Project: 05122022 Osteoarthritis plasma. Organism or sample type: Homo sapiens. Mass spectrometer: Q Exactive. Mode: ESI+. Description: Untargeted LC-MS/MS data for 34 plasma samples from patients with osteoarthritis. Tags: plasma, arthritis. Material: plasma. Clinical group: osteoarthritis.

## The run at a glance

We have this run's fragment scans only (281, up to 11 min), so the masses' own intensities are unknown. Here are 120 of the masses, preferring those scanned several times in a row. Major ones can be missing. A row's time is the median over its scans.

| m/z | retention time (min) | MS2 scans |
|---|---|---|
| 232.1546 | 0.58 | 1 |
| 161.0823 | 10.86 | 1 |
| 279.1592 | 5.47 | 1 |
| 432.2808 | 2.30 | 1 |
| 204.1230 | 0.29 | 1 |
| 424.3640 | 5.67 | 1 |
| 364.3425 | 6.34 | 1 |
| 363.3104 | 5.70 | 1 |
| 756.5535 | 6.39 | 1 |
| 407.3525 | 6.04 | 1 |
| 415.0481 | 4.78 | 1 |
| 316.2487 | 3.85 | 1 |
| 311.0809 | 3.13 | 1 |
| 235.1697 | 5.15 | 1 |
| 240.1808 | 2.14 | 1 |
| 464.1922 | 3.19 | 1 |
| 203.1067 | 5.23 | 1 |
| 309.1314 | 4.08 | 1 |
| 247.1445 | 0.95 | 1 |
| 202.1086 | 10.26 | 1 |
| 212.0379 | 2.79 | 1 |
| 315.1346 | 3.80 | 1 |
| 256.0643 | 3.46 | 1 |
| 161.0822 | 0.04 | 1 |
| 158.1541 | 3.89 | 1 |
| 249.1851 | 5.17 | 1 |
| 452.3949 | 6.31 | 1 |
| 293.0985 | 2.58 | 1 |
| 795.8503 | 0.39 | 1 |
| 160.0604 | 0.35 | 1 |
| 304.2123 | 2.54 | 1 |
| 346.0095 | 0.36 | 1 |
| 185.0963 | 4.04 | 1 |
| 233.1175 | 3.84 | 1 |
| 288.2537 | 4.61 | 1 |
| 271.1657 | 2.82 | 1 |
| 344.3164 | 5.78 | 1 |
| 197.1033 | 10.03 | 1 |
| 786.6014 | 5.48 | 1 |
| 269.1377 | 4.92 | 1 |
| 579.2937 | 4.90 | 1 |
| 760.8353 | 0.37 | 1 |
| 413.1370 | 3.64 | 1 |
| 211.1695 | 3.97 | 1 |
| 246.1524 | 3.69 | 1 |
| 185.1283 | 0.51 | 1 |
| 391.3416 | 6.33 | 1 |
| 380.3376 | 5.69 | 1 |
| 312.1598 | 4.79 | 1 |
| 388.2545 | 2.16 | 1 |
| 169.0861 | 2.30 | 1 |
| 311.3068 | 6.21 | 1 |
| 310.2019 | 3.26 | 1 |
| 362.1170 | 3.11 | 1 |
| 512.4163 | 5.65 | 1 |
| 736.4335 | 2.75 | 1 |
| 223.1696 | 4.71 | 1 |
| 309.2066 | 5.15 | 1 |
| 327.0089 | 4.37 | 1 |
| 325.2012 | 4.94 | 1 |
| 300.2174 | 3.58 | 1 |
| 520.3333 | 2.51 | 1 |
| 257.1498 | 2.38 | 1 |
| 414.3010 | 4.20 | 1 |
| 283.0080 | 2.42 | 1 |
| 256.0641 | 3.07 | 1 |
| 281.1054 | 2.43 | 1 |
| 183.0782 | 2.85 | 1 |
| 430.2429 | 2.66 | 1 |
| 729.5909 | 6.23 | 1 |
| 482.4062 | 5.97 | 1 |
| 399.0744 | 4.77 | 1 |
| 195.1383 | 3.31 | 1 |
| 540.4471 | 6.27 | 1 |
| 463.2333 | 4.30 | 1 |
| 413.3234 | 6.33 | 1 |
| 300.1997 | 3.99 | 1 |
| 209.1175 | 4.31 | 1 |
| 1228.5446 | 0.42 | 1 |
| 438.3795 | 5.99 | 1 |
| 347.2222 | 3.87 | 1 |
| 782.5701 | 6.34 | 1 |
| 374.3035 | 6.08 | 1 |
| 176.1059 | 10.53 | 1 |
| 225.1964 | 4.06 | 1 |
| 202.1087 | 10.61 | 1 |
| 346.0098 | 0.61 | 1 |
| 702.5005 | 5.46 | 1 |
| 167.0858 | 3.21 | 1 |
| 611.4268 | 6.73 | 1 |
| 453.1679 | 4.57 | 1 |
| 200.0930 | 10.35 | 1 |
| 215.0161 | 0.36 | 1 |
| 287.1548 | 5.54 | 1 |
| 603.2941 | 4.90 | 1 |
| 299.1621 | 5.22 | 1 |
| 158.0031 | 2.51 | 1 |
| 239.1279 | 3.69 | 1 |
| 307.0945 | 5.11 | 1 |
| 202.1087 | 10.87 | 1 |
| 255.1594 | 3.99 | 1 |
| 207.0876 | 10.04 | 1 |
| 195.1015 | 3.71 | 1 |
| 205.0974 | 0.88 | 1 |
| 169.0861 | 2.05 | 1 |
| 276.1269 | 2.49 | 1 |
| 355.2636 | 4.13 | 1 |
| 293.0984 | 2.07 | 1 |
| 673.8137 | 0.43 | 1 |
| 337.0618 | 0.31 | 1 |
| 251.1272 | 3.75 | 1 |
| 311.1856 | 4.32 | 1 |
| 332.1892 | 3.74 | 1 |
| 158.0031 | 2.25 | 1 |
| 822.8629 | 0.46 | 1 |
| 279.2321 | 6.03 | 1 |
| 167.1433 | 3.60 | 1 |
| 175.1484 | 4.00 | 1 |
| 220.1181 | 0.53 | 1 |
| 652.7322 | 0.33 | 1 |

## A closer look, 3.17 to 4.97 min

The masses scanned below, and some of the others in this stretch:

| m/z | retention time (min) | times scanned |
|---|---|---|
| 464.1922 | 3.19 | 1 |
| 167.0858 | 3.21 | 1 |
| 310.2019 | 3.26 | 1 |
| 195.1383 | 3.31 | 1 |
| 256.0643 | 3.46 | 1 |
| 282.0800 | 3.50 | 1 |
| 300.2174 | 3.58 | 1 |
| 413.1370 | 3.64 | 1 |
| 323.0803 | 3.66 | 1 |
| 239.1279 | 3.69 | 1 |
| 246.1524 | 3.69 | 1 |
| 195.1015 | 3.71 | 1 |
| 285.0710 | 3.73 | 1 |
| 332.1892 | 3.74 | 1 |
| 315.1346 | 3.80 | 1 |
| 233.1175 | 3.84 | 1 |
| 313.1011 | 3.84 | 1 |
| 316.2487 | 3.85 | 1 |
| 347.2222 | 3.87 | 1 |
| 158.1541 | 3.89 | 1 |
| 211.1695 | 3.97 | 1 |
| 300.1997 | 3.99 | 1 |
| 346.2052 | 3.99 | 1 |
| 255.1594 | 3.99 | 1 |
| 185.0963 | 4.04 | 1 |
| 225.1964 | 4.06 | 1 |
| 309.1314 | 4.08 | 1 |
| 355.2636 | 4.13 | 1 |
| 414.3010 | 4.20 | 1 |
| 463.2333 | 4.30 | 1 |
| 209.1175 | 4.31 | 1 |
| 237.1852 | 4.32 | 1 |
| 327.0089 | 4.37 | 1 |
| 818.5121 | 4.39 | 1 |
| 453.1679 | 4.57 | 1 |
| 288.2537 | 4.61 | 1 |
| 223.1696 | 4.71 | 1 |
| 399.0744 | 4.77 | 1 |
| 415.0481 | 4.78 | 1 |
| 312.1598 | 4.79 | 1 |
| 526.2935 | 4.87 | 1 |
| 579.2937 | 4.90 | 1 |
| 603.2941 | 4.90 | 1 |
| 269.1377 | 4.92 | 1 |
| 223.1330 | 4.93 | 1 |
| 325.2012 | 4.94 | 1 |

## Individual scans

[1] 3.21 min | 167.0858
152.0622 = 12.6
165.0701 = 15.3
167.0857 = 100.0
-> The ion is C13H11+.

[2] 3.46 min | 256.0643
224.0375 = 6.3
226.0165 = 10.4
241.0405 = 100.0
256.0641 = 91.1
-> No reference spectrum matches. Ranked ion formulas (unconfirmed): C11H14NO4S+, score 0.89; C14H11ClN3+, score 0.11. If right, neutral C11H13NO4S, [M+H]+. Under C11H14NO4S+: fragments: 226.0165 C9H8NO4S+, 224.0375 C10H10NO3S+.

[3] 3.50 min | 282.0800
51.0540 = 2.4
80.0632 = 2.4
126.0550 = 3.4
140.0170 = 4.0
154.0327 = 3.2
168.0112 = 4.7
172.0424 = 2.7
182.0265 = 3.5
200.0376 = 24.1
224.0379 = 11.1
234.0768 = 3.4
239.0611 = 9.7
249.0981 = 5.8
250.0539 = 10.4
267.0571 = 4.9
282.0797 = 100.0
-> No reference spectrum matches. Ranked ion formulas (unconfirmed): C13H16NO4S+, score 0.86. If right, neutral C13H15NO4S, [M+H]+. Under C13H16NO4S+: fragment formulas: 250.0539 C12H12NO3S+, 234.0768 C12H12NO4+, 224.0379 C10H10NO3S+, 200.0376 C8H10NO3S+, 182.0265 C8H8NO2S+, 172.0424 C7H10NO2S+, 168.0112 C7H6NO2S+, 154.0327 C7H8NOS+, 140.0170 C6H6NOS+, 126.0550 C6H8NO2+. Precursor loses CH4O to 250.0539, CH4S to 234.0768.

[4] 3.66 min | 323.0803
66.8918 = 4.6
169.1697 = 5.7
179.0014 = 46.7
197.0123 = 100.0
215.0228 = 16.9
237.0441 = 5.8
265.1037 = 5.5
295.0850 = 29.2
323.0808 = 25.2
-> Reads as metal adduct ion. Confidence 0.71.

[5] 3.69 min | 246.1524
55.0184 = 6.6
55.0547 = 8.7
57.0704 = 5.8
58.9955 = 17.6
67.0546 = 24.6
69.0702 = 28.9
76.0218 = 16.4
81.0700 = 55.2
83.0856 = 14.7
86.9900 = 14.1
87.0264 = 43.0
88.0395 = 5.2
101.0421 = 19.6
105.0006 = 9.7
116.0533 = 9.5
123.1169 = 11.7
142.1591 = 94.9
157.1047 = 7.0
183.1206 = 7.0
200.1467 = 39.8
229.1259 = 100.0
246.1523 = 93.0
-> [M+H]+ of C12H23NO2S, probably 2-octyl-1,3-thiazolidine-4-carboxylic acid, CCCCCCCCC1NC(C(=O)O)CS1. Confidence 0.70.
Peak assignments: 55.0184 C3H3O+; 55.0547 C4H7+; 57.0704 C4H9+; 58.9955 C2H3S+; 67.0546 C5H7+; 69.0702 C5H9+; 76.0218 C2H6NS+; 81.0700 C6H9+; 83.0856 C6H11+; 86.9900 C3H3OS+; 87.0264 C4H7S+; 88.0395 C3H6NO2+; 101.0421 C5H9S+; 105.0006 C3H5O2S+; 116.0533 C5H10NS+; 123.1169 C9H15+; 142.1591 C9H20N+; 157.1047 C9H17S+ loss of C3H7NO2; 183.1206 C11H19S+ loss of CH5NO2; 200.1467 C11H22NS+ loss of CH2O2; 229.1259 C12H21O2S+ loss of NH3; 246.1523 C12H24NO2S+ precursor
Candidates for C12H23NO2S [M+H]+, with the chance of each: 70% 2-octyl-1,3-thiazolidine-4-carboxylic acid, CCCCCCCCC1NC(C(=O)O)CS1; 30% none of these

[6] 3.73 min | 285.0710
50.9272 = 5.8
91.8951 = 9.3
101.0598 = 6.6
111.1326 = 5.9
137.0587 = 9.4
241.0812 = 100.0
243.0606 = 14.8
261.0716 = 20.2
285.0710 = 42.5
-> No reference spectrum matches. Ranked ion formulas (unconfirmed): C14H18ClO2S+, score 0.24. Precursor loses C2H2O to 243.0606, CO2 to 241.0812. Low-mass fragments fit 101.0598 C5H9O2+.

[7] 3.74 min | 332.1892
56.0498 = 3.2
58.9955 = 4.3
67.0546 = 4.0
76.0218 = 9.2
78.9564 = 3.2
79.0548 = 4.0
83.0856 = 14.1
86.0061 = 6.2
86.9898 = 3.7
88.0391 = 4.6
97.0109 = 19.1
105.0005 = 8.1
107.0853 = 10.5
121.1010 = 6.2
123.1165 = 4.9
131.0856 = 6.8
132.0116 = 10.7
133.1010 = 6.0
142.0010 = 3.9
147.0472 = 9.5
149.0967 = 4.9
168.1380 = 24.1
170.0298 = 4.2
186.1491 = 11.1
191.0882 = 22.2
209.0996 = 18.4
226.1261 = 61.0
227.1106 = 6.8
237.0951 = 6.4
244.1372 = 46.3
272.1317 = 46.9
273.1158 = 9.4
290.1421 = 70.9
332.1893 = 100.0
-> Ion C16H30NO4S+, likely [M+H]+ of C16H29NO4S; structure open. Confidence 0.76.
Peak assignments: 56.0498 C3H6N+; 58.9955 C2H3S+; 67.0546 C5H7+; 76.0218 C2H6NS+; 79.0548 C6H7+; 83.0856 C6H11+; 86.0061 C3H4NS+; 86.9898 C3H3OS+; 88.0391 C3H6NO2+; 97.0109 C5H5S+; 105.0005 C3H5O2S+; 107.0853 C8H11+; 121.1010 C9H13+; 123.1165 C9H15+; 131.0856 C10H11+; 132.0116 C4H6NO2S+; 133.1010 C10H13+; 147.0472 C6H11O2S+; 149.0967 C10H13O+; 168.1380 C10H18NO+; 186.1491 C10H20NO2+; 226.1261 C12H20NOS+; 227.1106 C12H19O2S+; 237.0951 C13H17O2S+; 244.1372 C12H22NO2S+ loss of C4H8O2; 272.1317 C13H22NO3S+ loss of C3H8O; 273.1158 C13H21O4S+ loss of C3H9N; 290.1421 C13H24NO4S+ loss of C3H6; 332.1893 C16H30NO4S+ precursor
Candidates for C16H29NO4S [M+H]+, with the chance of each: 11% CC(C)OC(=O)C1CSC(CCCCCCCCC(=O)O)N1 (in silico); 89% none of these

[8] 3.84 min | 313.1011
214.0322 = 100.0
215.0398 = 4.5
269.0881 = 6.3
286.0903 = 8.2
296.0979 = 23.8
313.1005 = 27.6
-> Tentative composition C17H17N2O2S+. Confidence 0.67.
Peak assignments: 214.0322 C12H8NOS+ loss of C5H9NO; 286.0903 C16H16NO2S+ loss of HCN; 296.0979 C17H16N2OS+•; 313.1005 C17H17N2O2S+ precursor

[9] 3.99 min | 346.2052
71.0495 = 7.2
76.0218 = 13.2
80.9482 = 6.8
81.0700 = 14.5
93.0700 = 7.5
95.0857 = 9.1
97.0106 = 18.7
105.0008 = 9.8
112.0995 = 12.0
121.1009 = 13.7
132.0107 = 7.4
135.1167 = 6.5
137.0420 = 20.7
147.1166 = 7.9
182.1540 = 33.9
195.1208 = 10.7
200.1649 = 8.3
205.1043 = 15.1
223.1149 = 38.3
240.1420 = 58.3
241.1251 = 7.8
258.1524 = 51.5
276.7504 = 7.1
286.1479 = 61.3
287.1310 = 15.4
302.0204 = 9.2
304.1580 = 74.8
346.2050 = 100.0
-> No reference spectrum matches. Ranked ion formulas (unconfirmed): C17H32NO4S+, score 0.81. If right, neutral C17H31NO4S, [M+H]+. Under C17H32NO4S+: fragment formulas: 304.1580 C14H26NO4S+, 287.1310 C14H23O4S+, 286.1479 C14H24NO3S+, 258.1524 C13H24NO2S+, 241.1251 C13H21O2S+, 240.1420 C13H22NOS+, 200.1649 C11H22NO2+, 195.1208 C12H19S+, 182.1540 C11H20NO+, 147.1166 C11H15+, 137.0420 C8H9S+, 135.1167 C10H15+, 132.0107 C4H6NO2S+, 121.1009 C9H13+, 105.0008 C3H5O2S+, 97.0106 C5H5S+, 95.0857 C7H11+, 93.0700 C7H9+, 81.0700 C6H9+, 76.0218 C2H6NS+, 71.0495 C4H7O+. Precursor loses C3H6 to 304.1580, C3H9N to 287.1310.

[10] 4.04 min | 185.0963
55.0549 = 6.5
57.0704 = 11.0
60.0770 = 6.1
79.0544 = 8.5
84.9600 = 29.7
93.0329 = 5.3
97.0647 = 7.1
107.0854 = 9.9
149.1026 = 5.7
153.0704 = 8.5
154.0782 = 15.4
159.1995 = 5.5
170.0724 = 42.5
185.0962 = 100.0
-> Ion C13H13O+, likely [M+H]+ of C13H12O; structure open. Confidence 0.71.
Peak assignments: 55.0549 C4H7+; 79.0544 C6H7+; 93.0329 C6H5O+ loss of C7H8; 97.0647 C6H9O+ loss of C7H4; 153.0704 C12H9+ loss of CH4O; 154.0782 C12H10+•; 170.0724 C12H10O+•; 185.0962 C13H13O+ precursor
Candidates for C13H12O [M+H]+, with the chance of each: 15% COc1ccc(-c2ccccc2)cc1; 3% 1-methoxyheptalene, COC1=CC=CC=C2C=CC=CC=C21; 82% none of these

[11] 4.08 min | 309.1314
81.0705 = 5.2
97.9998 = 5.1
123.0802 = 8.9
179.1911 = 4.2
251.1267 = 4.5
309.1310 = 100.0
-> Tentative composition C14H22NaO6+. Confidence 0.70.
Peak assignments: 81.0705 C6H9+; 97.9998 C4H2O3+•; 123.0802 C8H11O+; 309.1310 C14H22NaO6+ precursor
Candidates for C14H22O6 [M+Na]+, with the chance of each: 12% CCCC1CC(OC(C)=O)C(OC(C)=O)C(CC=O)O1; 3% CCC1OC(CC=O)C(OC(C)=O)C(OC(C)=O)C1C; 85% none of these

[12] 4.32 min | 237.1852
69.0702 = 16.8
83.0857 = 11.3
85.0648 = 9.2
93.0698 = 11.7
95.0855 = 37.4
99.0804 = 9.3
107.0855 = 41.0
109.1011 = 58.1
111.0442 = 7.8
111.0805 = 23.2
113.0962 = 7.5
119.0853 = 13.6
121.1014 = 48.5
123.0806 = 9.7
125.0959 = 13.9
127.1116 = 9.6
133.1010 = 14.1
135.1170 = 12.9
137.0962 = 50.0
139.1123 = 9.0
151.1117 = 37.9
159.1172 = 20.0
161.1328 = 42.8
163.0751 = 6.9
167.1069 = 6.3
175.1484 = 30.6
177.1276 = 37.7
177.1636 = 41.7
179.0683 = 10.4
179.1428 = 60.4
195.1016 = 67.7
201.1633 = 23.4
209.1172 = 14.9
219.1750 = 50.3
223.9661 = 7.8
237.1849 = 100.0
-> The ion is C15H25O2+. Confidence 1.00.
Peak assignments: 69.0702 C5H9+; 83.0857 C6H11+; 85.0648 C5H9O+; 93.0698 C7H9+; 95.0855 C7H11+; 99.0804 C6H11O+; 107.0855 C8H11+; 109.1011 C8H13+; 111.0442 C6H7O2+; 111.0805 C7H11O+; 113.0962 C7H13O+; 119.0853 C9H11+; 121.1014 C9H13+; 123.0806 C8H11O+; 125.0959 C8H13O+; 127.1116 C8H15O+; 133.1010 C10H13+; 135.1170 C10H15+; 137.0962 C9H13O+; 139.1123 C9H15O+ loss of C6H10O; 151.1117 C10H15O+ loss of C5H10O; 159.1172 C12H15+; 161.1328 C12H17+ loss of C3H8O2; 167.1069 C10H15O2+ loss of C5H10; 175.1484 C13H19+ loss of C2H6O2; 177.1276 C12H17O+ loss of C3H8O; 177.1636 C13H21+ loss of C2H4O2; 179.1428 C12H19O+ loss of C3H6O; 201.1633 C15H21+ loss of 2 H2O; 219.1750 C15H23O+ loss of H2O; 237.1849 C15H25O2+ precursor

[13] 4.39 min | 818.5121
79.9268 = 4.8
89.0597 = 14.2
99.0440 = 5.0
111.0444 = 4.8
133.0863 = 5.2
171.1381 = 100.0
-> Ion C38H76NO17+, likely [M+NH4]+ of C38H72O17; structure open. Confidence 0.76.
Peak assignments: 89.0597 C4H9O2+; 99.0440 C5H7O2+; 111.0444 C6H7O2+; 133.0863 C6H13O3+; 171.1381 C10H19O2+
Candidates for C38H72O17 [M+NH4]+, with the chance of each: 50% CCCCCCCC(=O)OCCOCCOCCOCCOCCOCCOCCOCCOCCOCCOCCOCCOC(=O)CCCCC(=O)O; 4% CCCCC(CC)C(=O)OCCOCCOCCOCCOCCOCCOCCOCCOCCOCCOCCOCCOC(=O)CCCCC(=O)O; 46% none of these

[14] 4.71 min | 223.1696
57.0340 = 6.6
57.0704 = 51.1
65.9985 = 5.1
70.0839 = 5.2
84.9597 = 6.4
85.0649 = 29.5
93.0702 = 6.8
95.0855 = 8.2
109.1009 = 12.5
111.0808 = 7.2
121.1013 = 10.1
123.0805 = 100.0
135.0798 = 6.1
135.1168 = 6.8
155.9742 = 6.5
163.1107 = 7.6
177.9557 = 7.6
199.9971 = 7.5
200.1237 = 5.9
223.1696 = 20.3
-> The ion is C14H23O2+. Confidence 1.00.
Peak assignments: 57.0340 C3H5O+; 57.0704 C4H9+; 85.0649 C5H9O+; 93.0702 C7H9+; 95.0855 C7H11+; 109.1009 C8H13+; 111.0808 C7H11O+; 121.1013 C9H13+; 123.0805 C8H11O+; 135.0798 C9H11O+ loss of C5H12O; 135.1168 C10H15+ loss of C4H8O2; 223.1696 C14H23O2+ precursor

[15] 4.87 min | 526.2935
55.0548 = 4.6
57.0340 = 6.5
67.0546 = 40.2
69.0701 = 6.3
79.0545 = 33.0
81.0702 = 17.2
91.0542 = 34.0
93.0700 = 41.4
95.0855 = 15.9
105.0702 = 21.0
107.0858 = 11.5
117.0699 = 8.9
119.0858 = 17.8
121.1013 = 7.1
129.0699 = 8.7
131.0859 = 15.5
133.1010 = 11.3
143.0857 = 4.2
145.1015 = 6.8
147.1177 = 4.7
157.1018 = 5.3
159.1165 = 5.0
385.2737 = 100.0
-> [M+H]+ of LPE 22:6, C27H44NO7P (rule-based lipid annotation). Double-bond position and branching are not determined.
Peak assignments: 55.0548 C4H7+; 57.0340 C3H5O+; 67.0546 C5H7+; 69.0701 C5H9+; 79.0545 C6H7+; 81.0702 C6H9+; 91.0542 C7H7+; 93.0700 C7H9+; 95.0855 C7H11+; 105.0702 C8H9+; 107.0858 C8H11+; 117.0699 C9H9+; 119.0858 C9H11+; 121.1013 C9H13+; 129.0699 C10H9+; 131.0859 C10H11+; 133.1010 C10H13+; 143.0857 C11H11+; 145.1015 C11H13+; 147.1177 C11H15+; 157.1018 C12H13+; 159.1165 C12H15+; 385.2737 C25H37O3+

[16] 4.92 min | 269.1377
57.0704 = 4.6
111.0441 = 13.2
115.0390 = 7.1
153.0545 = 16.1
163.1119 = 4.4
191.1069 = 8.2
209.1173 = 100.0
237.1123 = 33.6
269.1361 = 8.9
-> Ion C14H21O5+, likely [M+H]+ of C14H20O5; structure open. Confidence 0.99.
Peak assignments: 57.0704 C4H9+; 111.0441 C6H7O2+; 115.0390 C5H7O3+; 153.0545 C8H9O3+; 163.1119 C11H15O+; 191.1069 C12H15O2+ loss of C2H6O3; 209.1173 C12H17O3+ loss of C2H4O2; 237.1123 C13H17O4+ loss of CH4O; 269.1361 C14H21O5+ precursor
Candidates for C14H20O5 [M+H]+, with the chance of each: 18% methyl 5-(4,4-dimethyl-2,6-dioxocyclohexyl)-5-oxopentanoate, COC(=O)CCCC(=O)C1C(=O)CC(C)(C)CC1=O; 12% COC(=O)CC1CCOC(=O)C12CC(C)(C)CC2=O; 4% COC(=O)CCC(O)=C1C(=O)CC(C)(C)C(C)C1=O (in silico); 66% none of these

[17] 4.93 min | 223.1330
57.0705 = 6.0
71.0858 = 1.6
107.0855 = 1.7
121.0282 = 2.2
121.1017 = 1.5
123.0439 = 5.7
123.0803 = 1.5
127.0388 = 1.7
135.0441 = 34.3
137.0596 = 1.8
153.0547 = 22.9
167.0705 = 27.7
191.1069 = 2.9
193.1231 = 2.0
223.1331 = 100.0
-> The ion is C13H19O3+. Confidence 0.99.
Peak assignments: 57.0705 C4H9+; 71.0858 C5H11+; 107.0855 C8H11+; 121.0282 C7H5O2+; 121.1017 C9H13+; 123.0439 C7H7O2+; 123.0803 C8H11O+; 127.0388 C6H7O3+ loss of C7H12; 135.0441 C8H7O2+ loss of C5H12O; 137.0596 C8H9O2+ loss of C5H10O; 153.0547 C8H9O3+ loss of C5H10; 167.0705 C9H11O3+ loss of C4H8; 191.1069 C12H15O2+ loss of CH4O; 193.1231 C12H17O2+ loss of CH2O; 223.1331 C13H19O3+ precursor

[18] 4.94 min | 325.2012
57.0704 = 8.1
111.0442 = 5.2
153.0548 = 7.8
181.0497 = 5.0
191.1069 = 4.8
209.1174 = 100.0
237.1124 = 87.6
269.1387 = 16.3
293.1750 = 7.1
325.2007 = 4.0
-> Tentative composition C18H29O5+. Confidence 0.84.
Peak assignments: 57.0704 C4H9+; 111.0442 C6H7O2+; 153.0548 C8H9O3+; 181.0497 C9H9O4+; 191.1069 C12H15O2+; 209.1174 C12H17O3+; 237.1124 C13H17O4+ loss of C5H12O; 269.1387 C14H21O5+ loss of C4H8; 293.1750 C17H25O4+ loss of CH4O; 325.2007 C18H29O5+ precursor

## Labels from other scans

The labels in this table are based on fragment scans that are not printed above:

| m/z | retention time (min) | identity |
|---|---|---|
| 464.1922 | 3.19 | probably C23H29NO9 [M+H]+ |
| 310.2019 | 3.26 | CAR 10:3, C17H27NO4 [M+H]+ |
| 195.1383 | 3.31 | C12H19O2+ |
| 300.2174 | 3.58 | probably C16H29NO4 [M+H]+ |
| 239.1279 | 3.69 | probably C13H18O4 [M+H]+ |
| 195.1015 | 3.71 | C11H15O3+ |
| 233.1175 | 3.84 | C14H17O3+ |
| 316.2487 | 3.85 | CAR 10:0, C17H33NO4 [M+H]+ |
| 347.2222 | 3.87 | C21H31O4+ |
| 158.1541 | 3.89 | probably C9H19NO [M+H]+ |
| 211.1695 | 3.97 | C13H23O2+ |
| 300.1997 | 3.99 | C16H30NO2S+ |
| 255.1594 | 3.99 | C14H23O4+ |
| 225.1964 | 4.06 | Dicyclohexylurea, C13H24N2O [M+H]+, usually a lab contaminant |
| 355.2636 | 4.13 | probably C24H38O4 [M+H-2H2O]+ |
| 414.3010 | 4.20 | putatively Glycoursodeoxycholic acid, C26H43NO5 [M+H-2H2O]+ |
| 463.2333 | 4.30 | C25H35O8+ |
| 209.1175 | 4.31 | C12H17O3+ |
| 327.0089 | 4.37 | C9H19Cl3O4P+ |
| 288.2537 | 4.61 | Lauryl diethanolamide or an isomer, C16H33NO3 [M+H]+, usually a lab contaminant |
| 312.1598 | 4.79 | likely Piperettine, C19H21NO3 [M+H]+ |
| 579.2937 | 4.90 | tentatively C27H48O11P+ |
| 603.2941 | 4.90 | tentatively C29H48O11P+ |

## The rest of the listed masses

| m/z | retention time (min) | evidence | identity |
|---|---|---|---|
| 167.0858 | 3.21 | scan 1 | probably C13H11+ |
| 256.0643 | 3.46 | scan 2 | not assigned |
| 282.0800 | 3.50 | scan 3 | not assigned |
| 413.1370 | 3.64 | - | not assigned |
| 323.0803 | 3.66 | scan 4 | probably a metal adduct ion |
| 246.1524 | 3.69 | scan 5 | likely 2-octyl-1,3-thiazolidine-4-carboxylic acid, C12H23NO2S [M+H]+ |
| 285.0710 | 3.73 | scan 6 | not assigned |
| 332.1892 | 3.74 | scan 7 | probably C16H29NO4S [M+H]+ |
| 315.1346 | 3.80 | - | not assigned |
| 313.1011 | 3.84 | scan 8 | tentatively C17H17N2O2S+ |
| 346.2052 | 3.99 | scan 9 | not assigned |
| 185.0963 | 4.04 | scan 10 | probably C13H12O [M+H]+ |
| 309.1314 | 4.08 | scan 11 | tentatively C14H22NaO6+ |
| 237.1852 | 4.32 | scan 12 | C15H25O2+ |
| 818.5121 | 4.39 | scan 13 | probably C38H72O17 [M+NH4]+ |
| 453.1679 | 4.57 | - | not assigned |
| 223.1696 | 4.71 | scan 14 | C14H23O2+ |
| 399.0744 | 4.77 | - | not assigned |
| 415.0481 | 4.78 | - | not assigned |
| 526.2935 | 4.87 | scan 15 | LPE 22:6, C27H44NO7P [M+H]+ |
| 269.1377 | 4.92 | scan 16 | probably C14H20O5 [M+H]+ |
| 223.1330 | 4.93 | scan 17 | C13H19O3+ |
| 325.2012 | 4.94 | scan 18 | tentatively C18H29O5+ |